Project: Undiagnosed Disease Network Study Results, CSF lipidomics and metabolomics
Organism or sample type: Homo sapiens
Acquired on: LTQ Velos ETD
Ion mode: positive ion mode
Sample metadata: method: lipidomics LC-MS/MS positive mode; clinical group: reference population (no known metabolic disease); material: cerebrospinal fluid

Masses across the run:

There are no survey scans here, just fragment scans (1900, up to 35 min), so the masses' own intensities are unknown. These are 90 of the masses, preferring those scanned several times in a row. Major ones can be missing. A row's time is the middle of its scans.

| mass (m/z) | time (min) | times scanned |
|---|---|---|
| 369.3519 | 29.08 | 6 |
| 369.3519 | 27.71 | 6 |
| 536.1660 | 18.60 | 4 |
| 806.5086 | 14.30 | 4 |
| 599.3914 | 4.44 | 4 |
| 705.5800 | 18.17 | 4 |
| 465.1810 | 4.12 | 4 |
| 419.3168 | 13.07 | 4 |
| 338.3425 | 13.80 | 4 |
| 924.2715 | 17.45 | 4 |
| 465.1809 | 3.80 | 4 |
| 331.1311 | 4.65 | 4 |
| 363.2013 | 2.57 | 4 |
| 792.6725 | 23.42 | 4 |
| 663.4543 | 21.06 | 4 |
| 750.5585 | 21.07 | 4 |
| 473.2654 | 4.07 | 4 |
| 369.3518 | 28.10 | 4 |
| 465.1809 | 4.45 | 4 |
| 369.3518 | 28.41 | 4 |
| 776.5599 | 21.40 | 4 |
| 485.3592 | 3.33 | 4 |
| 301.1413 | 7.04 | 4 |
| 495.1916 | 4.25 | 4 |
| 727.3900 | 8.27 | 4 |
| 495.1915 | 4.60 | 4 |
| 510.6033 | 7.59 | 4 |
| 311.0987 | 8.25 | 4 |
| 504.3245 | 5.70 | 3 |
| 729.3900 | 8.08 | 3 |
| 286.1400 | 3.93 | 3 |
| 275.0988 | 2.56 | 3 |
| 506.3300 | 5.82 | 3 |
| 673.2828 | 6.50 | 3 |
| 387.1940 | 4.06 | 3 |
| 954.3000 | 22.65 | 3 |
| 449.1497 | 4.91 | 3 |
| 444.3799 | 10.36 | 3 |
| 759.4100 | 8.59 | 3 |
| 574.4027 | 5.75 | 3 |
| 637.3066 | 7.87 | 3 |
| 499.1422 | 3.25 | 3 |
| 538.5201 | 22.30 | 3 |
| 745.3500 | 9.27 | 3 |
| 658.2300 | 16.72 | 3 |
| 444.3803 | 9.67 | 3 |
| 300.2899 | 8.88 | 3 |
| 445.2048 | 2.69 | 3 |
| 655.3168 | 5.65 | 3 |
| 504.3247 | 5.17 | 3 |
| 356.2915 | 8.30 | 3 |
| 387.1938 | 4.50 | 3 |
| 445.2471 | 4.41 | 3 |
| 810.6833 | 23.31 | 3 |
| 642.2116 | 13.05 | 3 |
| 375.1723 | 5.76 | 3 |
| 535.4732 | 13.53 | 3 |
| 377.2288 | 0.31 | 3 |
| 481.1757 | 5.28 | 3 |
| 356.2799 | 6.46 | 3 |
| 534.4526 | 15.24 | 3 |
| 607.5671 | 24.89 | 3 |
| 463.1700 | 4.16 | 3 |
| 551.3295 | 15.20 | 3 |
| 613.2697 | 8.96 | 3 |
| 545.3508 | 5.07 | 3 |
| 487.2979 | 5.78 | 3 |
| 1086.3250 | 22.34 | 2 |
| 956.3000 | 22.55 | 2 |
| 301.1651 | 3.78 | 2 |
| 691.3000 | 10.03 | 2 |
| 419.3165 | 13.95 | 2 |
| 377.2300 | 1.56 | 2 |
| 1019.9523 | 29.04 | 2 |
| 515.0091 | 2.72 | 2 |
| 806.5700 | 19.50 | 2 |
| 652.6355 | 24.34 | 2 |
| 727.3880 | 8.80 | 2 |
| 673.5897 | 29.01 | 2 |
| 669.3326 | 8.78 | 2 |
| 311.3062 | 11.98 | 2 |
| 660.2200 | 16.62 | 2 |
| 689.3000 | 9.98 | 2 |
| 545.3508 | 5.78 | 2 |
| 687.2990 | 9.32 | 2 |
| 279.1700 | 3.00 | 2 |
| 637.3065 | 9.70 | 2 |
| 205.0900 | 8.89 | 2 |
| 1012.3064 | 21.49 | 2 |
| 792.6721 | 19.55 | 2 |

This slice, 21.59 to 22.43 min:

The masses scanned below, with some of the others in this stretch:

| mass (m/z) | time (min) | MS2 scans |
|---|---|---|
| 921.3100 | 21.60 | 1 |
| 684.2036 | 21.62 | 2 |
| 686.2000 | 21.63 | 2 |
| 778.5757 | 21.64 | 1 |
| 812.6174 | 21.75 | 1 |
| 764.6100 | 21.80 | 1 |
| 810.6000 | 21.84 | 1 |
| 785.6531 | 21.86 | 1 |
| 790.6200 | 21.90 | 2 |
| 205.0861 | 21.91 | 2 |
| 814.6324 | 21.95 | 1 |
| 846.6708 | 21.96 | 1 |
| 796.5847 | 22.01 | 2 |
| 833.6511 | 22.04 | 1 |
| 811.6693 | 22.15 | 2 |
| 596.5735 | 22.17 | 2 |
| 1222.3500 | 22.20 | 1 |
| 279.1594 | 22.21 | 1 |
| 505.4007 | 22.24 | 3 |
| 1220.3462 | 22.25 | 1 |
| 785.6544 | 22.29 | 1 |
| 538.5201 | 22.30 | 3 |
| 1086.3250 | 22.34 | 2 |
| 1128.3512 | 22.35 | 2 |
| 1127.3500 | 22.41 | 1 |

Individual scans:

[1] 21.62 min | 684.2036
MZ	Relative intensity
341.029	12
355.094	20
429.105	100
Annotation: Reads as siloxane background ion. This scan alone may not settle the call. (p = 0.93)

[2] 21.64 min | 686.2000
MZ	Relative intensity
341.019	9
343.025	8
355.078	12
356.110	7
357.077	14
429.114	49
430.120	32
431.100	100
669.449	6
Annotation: Reads as siloxane background ion. This scan alone may not settle the call. (p = 0.93)

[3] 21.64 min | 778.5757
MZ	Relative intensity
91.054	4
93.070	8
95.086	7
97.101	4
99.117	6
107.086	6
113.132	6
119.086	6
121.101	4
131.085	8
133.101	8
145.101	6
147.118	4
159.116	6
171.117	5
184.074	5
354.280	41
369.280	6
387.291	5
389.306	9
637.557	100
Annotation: Composition C45H81NO7P+; not identified further. (p = 1.00). Class: Glycerophospholipids.
Annotated peaks: 91.054 C7H7+ | 93.070 C7H9+ | 95.086 C7H11+ | 97.101 C7H13+ | 99.117 C7H15+ | 107.086 C8H11+ | 113.132 C8H17+ | 119.086 C9H11+ | 121.101 C9H13+ | 131.085 C10H11+ | 133.101 C10H13+ | 145.101 C11H13+ | 147.118 C11H15+ | 159.116 C12H15+ | 171.117 C13H15+ | 184.074 C5H15NO4P+ | 354.280 C24H36NO+ | 369.280 C25H37O2+ | 387.291 C25H39O3+ | 389.306 C25H41O3+ | 637.557 C43H73O3+

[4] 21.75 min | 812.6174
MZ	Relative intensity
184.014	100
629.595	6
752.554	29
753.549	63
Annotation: Best ion formula, uncertain: C46H87NO8P+. This scan alone may not settle the call. (p = 0.84)

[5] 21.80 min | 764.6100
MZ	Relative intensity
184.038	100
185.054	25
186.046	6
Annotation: Best ion formula, uncertain: C42H85NO8P+. The selected precursor is its M+2 isotope peak.

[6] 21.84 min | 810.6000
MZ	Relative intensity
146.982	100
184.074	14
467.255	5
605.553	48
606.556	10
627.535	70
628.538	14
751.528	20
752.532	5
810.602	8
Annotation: Composition C44H86NNaO8P+; not identified further. This scan alone may not settle the call. (p = 0.92).
Annotated peaks: 146.982 C2H5NaO4P+ | 467.255 C23H41NaO6P+ | 605.553 C39H73O4+ | 751.528 C41H77NaO8P+ (loss of C3H9N) | 810.602 C44H86NNaO8P+ (precursor)

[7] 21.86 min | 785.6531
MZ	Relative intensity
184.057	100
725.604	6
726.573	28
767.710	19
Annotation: Composition C45H90N2O6P+; not identified further. This scan alone may not settle the call. Some main peaks are unassigned, so the spectrum may be mixed.

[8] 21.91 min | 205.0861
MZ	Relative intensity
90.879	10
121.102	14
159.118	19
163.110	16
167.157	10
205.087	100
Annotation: Best ion formula, uncertain: C12H13O3+. This scan alone may not settle the call.

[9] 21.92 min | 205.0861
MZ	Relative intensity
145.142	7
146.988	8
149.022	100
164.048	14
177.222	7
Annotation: Ion C12H13O3+, likely [M+H]+ of C12H12O3; structure open.

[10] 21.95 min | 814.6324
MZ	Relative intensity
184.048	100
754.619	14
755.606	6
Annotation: Best ion formula, uncertain: C46H89NO8P+. This scan alone may not settle the call.

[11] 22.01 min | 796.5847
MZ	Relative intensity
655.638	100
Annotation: Composition C45H83NO8P+; not identified further. This scan alone may not settle the call. Some main peaks are unassigned, so the spectrum may be mixed.

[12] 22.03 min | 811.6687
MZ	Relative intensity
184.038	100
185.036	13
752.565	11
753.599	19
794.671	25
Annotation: Ion C47H92N2O6P+, likely [M+H]+ of C47H91N2O6P; structure open. (p = 0.76). Class: Sphingolipids. This scan alone may not settle the call.
Annotated peaks: 184.038 C4H11NO5P+ | 185.036 C8H10O3P+ | 794.671 C47H91N2O5P+•

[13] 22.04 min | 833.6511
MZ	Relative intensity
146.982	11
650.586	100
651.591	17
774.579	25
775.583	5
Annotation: Ion C47H91N2NaO6P+, likely [M+Na]+ of C47H91N2O6P; structure open. (p = 1.00). Class: Sphingolipids.
Annotated peaks: 146.982 C2H5NaO4P+ | 774.579 C44H82NNaO6P+ (loss of C3H9N)

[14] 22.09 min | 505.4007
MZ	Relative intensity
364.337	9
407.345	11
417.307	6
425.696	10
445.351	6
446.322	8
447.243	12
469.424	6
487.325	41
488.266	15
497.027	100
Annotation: Best ion formula, uncertain: C30H53N2O4+. This scan alone may not settle the call. Some main peaks are unassigned, so the spectrum may be mixed.

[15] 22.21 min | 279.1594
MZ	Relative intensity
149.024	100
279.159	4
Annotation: Ion C16H23O4+, likely [M+H]+ of C16H22O4; structure open. (p = 0.83). Class: Benzene and substituted derivatives.
Annotated peaks: 149.024 C8H5O3+ | 279.159 C16H23O4+ (precursor)
Candidates for C16H22O4 [M+H]+, with the chance of each: Dibutyl phthalate, CCCCOC(=O)c1ccccc1C(=O)OCCCC: 0.34 | Octyl hydrogen phthalate, CCCCCCCCOC(=O)c1ccccc1C(=O)O: 0.07 | Diisobutyl phthalate, CC(C)COC(=O)c1ccccc1C(=O)OCC(C)C: 0.07 | not listed: 0.52

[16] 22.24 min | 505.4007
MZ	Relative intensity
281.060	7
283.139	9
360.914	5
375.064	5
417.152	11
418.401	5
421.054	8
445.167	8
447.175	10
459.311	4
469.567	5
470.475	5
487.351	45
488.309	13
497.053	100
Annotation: Best ion formula, uncertain: C30H53N2O4+. This scan alone may not settle the call.

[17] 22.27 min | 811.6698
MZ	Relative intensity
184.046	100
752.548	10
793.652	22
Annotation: Best ion formula, uncertain: C47H92N2O6P+. This scan alone may not settle the call. Some main peaks are unassigned, so the spectrum may be mixed.

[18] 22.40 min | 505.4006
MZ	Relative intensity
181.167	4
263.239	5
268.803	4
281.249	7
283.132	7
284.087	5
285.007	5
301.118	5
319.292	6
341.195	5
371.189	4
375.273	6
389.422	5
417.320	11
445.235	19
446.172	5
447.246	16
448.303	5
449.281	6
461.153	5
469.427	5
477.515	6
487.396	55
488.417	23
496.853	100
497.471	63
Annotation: Best ion formula, uncertain: C30H53N2O4+. This scan alone may not settle the call.

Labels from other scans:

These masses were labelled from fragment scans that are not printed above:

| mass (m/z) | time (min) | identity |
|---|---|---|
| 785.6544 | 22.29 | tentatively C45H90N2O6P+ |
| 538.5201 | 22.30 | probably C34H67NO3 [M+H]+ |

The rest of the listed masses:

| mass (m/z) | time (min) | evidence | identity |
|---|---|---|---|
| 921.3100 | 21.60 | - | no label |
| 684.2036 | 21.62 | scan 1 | probably a siloxane background ion |
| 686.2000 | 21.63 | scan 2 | probably a siloxane background ion |
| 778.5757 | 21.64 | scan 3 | C45H81NO7P+ |
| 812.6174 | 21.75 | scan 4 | tentatively C46H87NO8P+ |
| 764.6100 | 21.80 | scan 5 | perhaps an isotope peak of C42H85NO8P+ |
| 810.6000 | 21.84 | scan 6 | probably C44H86NNaO8P+ |
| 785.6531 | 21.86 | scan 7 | probably C45H90N2O6P+ (the spectrum may be mixed) |
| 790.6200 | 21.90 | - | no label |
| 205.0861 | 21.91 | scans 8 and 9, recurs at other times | probably C12H12O3 [M+H]+ (perhaps background, or a peak's tail) |
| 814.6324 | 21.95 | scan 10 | tentatively C46H89NO8P+ |
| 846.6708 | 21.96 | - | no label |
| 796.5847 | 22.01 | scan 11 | probably C45H83NO8P+ (the spectrum may be mixed) |
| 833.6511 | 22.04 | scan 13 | probably C47H91N2O6P [M+Na]+ |
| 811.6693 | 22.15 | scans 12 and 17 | probably C47H91N2O6P [M+H]+ |
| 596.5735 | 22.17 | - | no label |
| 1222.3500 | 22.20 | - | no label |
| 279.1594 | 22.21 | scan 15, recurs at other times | probably C16H22O4 [M+H]+ (perhaps background, or a peak's tail) |
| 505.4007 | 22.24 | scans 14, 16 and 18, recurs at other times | tentatively C30H53N2O4+ (the spectrum may be mixed) (perhaps background, or a peak's tail) |
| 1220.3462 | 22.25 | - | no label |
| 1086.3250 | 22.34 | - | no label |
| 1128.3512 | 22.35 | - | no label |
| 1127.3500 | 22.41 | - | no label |